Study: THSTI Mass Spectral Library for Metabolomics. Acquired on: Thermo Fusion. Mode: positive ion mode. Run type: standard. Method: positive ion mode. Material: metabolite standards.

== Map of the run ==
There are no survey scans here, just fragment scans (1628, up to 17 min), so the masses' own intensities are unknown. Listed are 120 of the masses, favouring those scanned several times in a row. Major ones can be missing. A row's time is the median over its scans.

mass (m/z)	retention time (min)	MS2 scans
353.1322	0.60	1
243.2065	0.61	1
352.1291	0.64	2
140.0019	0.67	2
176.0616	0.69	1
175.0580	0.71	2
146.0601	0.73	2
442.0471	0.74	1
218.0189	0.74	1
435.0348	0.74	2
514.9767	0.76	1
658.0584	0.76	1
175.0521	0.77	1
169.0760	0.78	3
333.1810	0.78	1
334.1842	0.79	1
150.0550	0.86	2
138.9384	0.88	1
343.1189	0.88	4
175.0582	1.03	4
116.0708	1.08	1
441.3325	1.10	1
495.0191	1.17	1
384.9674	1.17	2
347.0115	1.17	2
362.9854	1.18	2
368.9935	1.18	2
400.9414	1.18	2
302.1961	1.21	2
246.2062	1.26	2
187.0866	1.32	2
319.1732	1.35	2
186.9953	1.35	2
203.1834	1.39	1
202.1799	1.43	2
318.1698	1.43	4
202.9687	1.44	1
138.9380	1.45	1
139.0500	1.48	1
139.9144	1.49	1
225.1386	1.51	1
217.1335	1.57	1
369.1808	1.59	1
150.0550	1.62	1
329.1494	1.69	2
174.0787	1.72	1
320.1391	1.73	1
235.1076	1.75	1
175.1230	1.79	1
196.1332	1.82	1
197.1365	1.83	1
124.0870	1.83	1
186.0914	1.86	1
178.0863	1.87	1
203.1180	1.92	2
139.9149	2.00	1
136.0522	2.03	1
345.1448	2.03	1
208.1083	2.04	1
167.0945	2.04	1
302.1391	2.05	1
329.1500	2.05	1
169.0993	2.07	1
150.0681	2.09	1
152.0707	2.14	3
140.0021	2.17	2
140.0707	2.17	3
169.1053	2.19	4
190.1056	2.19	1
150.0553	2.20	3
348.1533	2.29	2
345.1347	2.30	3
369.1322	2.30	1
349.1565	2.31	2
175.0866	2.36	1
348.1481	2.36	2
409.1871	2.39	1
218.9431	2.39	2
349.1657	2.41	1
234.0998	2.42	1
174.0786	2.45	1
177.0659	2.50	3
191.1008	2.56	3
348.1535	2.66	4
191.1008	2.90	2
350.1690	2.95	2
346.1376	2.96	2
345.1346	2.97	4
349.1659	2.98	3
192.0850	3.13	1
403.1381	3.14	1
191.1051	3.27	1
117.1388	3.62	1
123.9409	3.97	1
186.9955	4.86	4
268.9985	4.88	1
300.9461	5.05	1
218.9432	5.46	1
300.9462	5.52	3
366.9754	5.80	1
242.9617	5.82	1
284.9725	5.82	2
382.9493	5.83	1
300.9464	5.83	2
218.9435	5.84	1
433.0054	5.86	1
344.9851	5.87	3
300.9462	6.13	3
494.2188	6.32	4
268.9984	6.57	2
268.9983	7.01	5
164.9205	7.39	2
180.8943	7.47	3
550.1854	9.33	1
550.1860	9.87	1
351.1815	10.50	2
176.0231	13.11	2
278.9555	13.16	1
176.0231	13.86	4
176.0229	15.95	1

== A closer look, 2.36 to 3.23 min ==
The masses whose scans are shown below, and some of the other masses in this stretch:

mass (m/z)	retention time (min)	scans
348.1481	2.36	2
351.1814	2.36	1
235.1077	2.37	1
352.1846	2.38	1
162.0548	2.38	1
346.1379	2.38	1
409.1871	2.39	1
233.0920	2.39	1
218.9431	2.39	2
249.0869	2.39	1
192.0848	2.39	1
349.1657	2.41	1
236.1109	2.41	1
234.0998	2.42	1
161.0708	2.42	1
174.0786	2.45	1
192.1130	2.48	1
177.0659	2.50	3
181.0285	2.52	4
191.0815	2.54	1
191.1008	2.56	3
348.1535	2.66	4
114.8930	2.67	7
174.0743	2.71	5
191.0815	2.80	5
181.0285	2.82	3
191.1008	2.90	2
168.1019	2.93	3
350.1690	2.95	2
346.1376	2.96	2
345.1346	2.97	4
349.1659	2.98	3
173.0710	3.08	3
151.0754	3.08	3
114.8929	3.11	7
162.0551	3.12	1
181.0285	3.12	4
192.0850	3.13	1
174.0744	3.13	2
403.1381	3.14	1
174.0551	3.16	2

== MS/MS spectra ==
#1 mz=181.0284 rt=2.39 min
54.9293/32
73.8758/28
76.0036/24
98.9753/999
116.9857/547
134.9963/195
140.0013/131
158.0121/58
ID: Reads as calcium adduct ion (CaC6H9N2O2+).

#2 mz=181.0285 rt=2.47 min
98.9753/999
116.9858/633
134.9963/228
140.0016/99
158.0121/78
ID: Reads as calcium adduct ion (CaC6H9N2O2+).

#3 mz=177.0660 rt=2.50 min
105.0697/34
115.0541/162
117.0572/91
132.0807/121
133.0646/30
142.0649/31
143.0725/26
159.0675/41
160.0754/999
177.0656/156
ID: The ion is C9H9N2O2+. Much of the strong signal is not assigned to this ion.

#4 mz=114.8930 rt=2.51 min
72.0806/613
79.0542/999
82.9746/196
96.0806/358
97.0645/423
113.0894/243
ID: Unassigned.

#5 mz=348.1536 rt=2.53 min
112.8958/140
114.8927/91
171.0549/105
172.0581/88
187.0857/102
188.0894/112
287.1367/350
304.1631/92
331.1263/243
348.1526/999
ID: Tentative composition C15H23N3NaO5+. This scan alone may not settle the call.
Fragment ions: 171.0549 = C10H7N2O+ | 172.0581 = C5H11NNaO4+ | 187.0857 = C11H11N2O+ | 188.0894 = C6H15NNaO4+ | 287.1367 = C14H20N2NaO3+ | 304.1631 = C14H23N3NaO3+ | 331.1263 = C15H20N2NaO5+ | 348.1526 = C15H23N3NaO5+ precursor

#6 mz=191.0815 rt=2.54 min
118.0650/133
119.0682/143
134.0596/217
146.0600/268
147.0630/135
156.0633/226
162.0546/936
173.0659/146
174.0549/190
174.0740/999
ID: The ion is C10H11N2O2+.
Fragment ions: 118.0650 = C8H8N+ | 134.0596 = C8H8NO+ | 146.0600 = C9H8NO+ | 162.0546 = C9H8NO2+ | 174.0549 = C10H8NO2+

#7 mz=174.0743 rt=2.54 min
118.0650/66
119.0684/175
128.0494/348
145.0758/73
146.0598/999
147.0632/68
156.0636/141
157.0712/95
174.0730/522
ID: Ion C10H9N2O+, likely [M+H]+ of C10H8N2O; structure open. What was isolated is the M+1 isotope of that ion.

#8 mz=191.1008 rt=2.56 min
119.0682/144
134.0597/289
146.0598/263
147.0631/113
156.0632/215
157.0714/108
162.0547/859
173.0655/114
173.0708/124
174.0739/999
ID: The ion is C10H12N3O+. What was isolated is the M+1 isotope of that ion.

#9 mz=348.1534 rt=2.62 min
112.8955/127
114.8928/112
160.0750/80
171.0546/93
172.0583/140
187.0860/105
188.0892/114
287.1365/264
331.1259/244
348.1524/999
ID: Tentative composition C15H23N3NaO5+. This scan alone may not settle the call.
Fragment ions: 160.0750 = C10H10NO+ | 171.0546 = C10H7N2O+ | 172.0583 = C5H11NNaO4+ | 187.0860 = C11H11N2O+ | 188.0892 = C6H15NNaO4+ | 287.1365 = C14H20N2NaO3+ | 331.1259 = C15H20N2NaO5+ | 348.1524 = C15H23N3NaO5+ precursor

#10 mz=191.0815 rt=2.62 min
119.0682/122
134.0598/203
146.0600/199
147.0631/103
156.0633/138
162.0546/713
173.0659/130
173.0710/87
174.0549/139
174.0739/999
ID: The ion is C10H11N2O2+. Much of the strong signal is not assigned to this ion.

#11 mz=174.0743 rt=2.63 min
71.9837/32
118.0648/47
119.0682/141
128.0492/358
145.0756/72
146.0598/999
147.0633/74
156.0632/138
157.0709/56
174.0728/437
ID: Ion C10H9N2O+, likely [M+H]+ of C10H8N2O; structure open. What was isolated is the M+1 isotope of that ion.

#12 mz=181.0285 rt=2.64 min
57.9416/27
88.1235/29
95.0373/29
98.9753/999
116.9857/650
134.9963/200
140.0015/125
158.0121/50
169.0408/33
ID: Reads as calcium adduct ion (CaC6H9N2O2+).

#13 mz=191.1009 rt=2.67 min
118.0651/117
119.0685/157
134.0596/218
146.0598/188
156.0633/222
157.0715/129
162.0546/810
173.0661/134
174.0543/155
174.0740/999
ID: The ion is C10H12N3O+. What was isolated is the M+1 isotope of that ion.

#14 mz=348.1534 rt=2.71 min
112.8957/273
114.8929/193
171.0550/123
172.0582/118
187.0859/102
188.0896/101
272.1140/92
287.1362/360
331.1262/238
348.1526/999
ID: The ion is C20H19N4O2+. What was isolated is the M+1 isotope of that ion.

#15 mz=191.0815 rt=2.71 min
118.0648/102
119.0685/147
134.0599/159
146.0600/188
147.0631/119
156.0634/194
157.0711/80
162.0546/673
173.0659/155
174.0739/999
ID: The ion is C10H11N2O2+. Much of the strong signal is not assigned to this ion.

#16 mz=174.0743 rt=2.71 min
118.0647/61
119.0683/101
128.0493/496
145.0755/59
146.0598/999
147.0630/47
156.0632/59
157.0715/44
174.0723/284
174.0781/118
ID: Ion C10H9N2O+, likely [M+H]+ of C10H8N2O; structure open. What was isolated is the M+1 isotope of that ion.

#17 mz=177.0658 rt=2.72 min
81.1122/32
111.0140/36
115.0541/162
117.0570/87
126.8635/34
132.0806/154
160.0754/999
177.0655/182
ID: The ion is C9H9N2O2+. Much of the strong signal is not assigned to this ion.

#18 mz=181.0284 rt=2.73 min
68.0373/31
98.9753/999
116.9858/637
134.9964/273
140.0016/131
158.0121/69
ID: Reads as calcium adduct ion (CaC6H9N2O2+).

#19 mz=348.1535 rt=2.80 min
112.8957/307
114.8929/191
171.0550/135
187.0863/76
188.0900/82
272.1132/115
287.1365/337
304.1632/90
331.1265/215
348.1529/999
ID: The ion is C20H19N4O2+. What was isolated is the M+1 isotope of that ion.

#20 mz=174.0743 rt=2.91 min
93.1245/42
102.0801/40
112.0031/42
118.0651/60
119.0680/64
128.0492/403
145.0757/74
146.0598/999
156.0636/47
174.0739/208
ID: Ion C10H9N2O+, likely [M+H]+ of C10H8N2O; structure open. What was isolated is the M+1 isotope of that ion.

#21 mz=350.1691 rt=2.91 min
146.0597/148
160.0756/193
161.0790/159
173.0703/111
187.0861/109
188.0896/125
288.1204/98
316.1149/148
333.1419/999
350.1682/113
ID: Tentative composition C20H21N4O2+. What was isolated is the M+1 isotope of that ion.

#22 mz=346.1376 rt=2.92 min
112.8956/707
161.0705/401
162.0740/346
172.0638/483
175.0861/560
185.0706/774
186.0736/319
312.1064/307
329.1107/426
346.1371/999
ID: The ion is C20H17N4O2+. What was isolated is the M+1 isotope of that ion.

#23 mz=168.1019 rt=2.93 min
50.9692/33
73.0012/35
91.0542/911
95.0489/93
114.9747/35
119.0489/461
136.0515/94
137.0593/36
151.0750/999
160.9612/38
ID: The ion is C9H14NO2+. Class: Phenols.
Fragment ions: 91.0542 = C7H7+ | 95.0489 = C6H7O+ | 119.0489 = C8H7O+ | 151.0750 = C9H11O2+

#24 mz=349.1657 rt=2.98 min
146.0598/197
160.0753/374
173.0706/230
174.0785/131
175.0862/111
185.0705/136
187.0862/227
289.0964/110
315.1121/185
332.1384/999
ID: Ion C20H21N4O2+, likely [M+H]+ of C20H20N4O2; structure open.
Fragment ions: 146.0598 = C9H8NO+ | 160.0753 = C10H10NO+ | 173.0706 = C10H9N2O+ | 174.0785 = C10H10N2O+• | 175.0862 = C10H11N2O+ | 185.0705 = C11H9N2O+ | 187.0862 = C11H11N2O+ | 289.0964 = C18H13N2O2+ | 332.1384 = C20H18N3O2+

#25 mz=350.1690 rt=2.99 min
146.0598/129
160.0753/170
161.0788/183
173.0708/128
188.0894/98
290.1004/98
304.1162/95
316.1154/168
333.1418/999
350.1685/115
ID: Tentative composition C20H21N4O2+. What was isolated is the M+1 isotope of that ion.

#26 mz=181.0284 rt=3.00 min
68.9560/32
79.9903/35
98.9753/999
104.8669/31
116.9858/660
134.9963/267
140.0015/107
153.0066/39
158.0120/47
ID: Reads as calcium adduct ion (CaC6H9N2O2+).

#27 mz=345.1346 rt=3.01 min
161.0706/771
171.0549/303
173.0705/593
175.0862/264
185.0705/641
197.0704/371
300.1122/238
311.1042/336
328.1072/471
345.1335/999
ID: The ion is C20H17N4O2+.
Fragment ions: 161.0706 = C9H9N2O+ | 171.0549 = C10H7N2O+ | 173.0705 = C10H9N2O+ | 175.0862 = C10H11N2O+ | 185.0705 = C11H9N2O+ | 197.0704 = C12H9N2O+ | 300.1122 = C19H14N3O+ | 311.1042 = C20H13N3O+• | 328.1072 = C20H14N3O2+ | 345.1335 = C20H17N4O2+ precursor

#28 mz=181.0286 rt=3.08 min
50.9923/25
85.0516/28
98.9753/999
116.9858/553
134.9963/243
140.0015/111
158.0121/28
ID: Reads as calcium adduct ion (CaC6H9N2O2+).

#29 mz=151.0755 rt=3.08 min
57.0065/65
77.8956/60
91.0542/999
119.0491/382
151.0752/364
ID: Ion C9H11O2+, likely [M+H]+ of C9H10O2; structure open.
Chance of each structure for C9H10O2 [M+H]+: 2-Methoxy-4-vinylphenol, C=Cc1ccc(O)c(OC)c1, p=0.41 | methyl 6-methylidenecyclohexa-2,4-diene-1-carboxylate, C=C1C=CC=CC1C(=O)OC, p=0.06 | not listed, p=0.53
Fragment ions: 91.0542 = C7H7+ | 119.0491 = C8H7O+ | 151.0752 = C9H11O2+ precursor

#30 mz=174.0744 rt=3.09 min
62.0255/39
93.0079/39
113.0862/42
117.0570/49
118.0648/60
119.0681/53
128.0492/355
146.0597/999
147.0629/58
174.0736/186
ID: Ion C10H9N2O+, likely [M+H]+ of C10H8N2O; structure open. What was isolated is the M+1 isotope of that ion.

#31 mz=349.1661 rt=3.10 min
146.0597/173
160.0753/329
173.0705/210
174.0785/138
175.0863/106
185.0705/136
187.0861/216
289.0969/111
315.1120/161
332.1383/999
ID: Ion C20H21N4O2+, likely [M+H]+ of C20H20N4O2; structure open.
Fragment ions: 146.0597 = C9H8NO+ | 160.0753 = C10H10NO+ | 173.0705 = C10H9N2O+ | 174.0785 = C10H10N2O+• | 175.0863 = C10H11N2O+ | 185.0705 = C11H9N2O+ | 187.0861 = C11H11N2O+ | 289.0969 = C18H13N2O2+ | 332.1383 = C20H18N3O2+

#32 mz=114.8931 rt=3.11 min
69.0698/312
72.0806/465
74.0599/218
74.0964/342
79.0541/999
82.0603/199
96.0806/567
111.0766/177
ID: Not annotated.

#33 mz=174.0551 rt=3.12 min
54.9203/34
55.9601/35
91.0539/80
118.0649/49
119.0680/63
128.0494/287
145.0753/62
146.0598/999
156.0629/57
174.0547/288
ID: The ion is C10H8NO2+.
Fragment ions: 91.0539 = C7H7+ | 118.0649 = C8H8N+ | 128.0494 = C9H6N+ | 146.0598 = C9H8NO+ | 174.0547 = C10H8NO2+ precursor

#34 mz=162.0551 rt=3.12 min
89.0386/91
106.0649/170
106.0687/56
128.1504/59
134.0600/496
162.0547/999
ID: Ion C9H8NO2+, likely [M+H]+ of C9H7NO2; structure open.
Chance of each structure for C9H7NO2 [M+H]+: 7-Methylisatin, Cc1cccc2c1NC(=O)C2=O, p=0.28 | Jineol, Oc1cnc2c(O)cccc2c1, p=0.07 | 3-Aminocoumarin, Nc1cc2ccccc2oc1=O, p=0.04 | not listed, p=0.61
Fragment ions: 89.0386 = C7H5+ | 106.0649 = C7H8N+ | 134.0600 = C8H8NO+ | 162.0547 = C9H8NO2+ precursor

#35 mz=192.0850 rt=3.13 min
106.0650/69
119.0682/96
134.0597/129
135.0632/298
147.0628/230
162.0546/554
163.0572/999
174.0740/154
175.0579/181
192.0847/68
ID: The ion is C10H11N2O2+. What was isolated is the M+1 isotope of that ion.

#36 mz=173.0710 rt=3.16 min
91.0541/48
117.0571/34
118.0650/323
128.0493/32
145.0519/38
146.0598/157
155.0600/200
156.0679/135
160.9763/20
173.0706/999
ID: The ion is C10H9N2O+.
Fragment ions: 91.0541 = C7H7+ | 117.0571 = C8H7N+• | 118.0650 = C8H8N+ | 128.0493 = C9H6N+ | 145.0519 = C9H7NO+• | 146.0598 = C9H8NO+ | 155.0600 = C10H7N2+ | 156.0679 = C10H8N2+• | 173.0706 = C10H9N2O+ precursor

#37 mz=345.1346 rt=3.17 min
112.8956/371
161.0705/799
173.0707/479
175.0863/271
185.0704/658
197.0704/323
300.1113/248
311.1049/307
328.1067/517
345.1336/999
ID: The ion is C20H17N4O2+.
Fragment ions: 161.0705 = C9H9N2O+ | 173.0707 = C10H9N2O+ | 175.0863 = C10H11N2O+ | 185.0704 = C11H9N2O+ | 197.0704 = C12H9N2O+ | 311.1049 = C20H13N3O+• | 345.1336 = C20H17N4O2+ precursor

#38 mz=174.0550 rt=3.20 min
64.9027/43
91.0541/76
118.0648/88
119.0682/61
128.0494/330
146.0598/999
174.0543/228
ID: Ion C10H8NO2+, likely [M+H]+ of C10H7NO2; structure open.
Chance of each structure for C10H7NO2 [M+H]+: 2-quinolinecarboxylic acid, O=C(O)c1ccc2ccccc2n1, p=0.46 | not listed, p=0.54
Fragment ions: 91.0541 = C7H7+ | 118.0648 = C8H8N+ | 128.0494 = C9H6N+ | 146.0598 = C9H8NO+ | 174.0543 = C10H8NO2+ precursor

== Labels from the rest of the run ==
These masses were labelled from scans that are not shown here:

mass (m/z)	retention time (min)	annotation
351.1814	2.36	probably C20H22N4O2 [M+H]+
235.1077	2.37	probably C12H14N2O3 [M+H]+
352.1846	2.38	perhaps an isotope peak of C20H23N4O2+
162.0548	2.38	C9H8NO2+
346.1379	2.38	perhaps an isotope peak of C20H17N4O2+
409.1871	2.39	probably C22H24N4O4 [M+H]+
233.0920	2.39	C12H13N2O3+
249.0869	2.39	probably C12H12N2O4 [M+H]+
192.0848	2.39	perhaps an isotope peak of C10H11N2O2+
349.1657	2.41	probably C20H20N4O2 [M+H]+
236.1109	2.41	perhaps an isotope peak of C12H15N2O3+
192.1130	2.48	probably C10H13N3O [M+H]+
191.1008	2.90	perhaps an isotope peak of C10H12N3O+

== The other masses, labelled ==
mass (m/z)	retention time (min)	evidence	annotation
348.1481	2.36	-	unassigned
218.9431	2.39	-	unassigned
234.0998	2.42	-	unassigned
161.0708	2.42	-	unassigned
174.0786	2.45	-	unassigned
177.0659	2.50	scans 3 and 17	probably C9H9N2O2+ (the spectrum may be mixed)
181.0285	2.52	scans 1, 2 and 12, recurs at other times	probably a calcium adduct ion (perhaps background, or a peak's tail)
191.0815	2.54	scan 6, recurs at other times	C10H11N2O2+ (perhaps background, or a peak's tail)
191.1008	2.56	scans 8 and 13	perhaps an isotope peak of C10H12N3O+
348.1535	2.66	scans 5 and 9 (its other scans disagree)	tentatively C15H23N3NaO5+
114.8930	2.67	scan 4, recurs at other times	unassigned (perhaps background, or a peak's tail)
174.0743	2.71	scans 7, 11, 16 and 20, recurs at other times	perhaps an isotope peak of C10H9N2O+ (perhaps background, or a peak's tail)
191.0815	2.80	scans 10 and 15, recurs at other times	probably C10H11N2O2+ (the spectrum may be mixed) (perhaps background, or a peak's tail)
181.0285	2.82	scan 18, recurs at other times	probably a calcium adduct ion (perhaps background, or a peak's tail)
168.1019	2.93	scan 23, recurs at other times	C9H14NO2+ (perhaps background, or a peak's tail)
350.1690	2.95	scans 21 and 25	perhaps an isotope peak of C20H21N4O2+
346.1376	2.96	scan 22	perhaps an isotope peak of C20H17N4O2+
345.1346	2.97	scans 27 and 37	C20H17N4O2+
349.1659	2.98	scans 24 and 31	probably C20H20N4O2 [M+H]+
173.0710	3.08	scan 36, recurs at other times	C10H9N2O+ (perhaps background, or a peak's tail)
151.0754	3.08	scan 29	probably C9H10O2 [M+H]+
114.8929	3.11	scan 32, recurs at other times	unassigned (perhaps background, or a peak's tail)
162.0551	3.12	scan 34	probably C9H7NO2 [M+H]+
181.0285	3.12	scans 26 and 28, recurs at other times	probably a calcium adduct ion (perhaps background, or a peak's tail)
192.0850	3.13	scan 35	perhaps an isotope peak of C10H11N2O2+
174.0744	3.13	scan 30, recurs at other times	perhaps an isotope peak of C10H9N2O+ (perhaps background, or a peak's tail)
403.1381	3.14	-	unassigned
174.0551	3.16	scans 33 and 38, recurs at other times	probably C10H7NO2 [M+H]+ (perhaps background, or a peak's tail)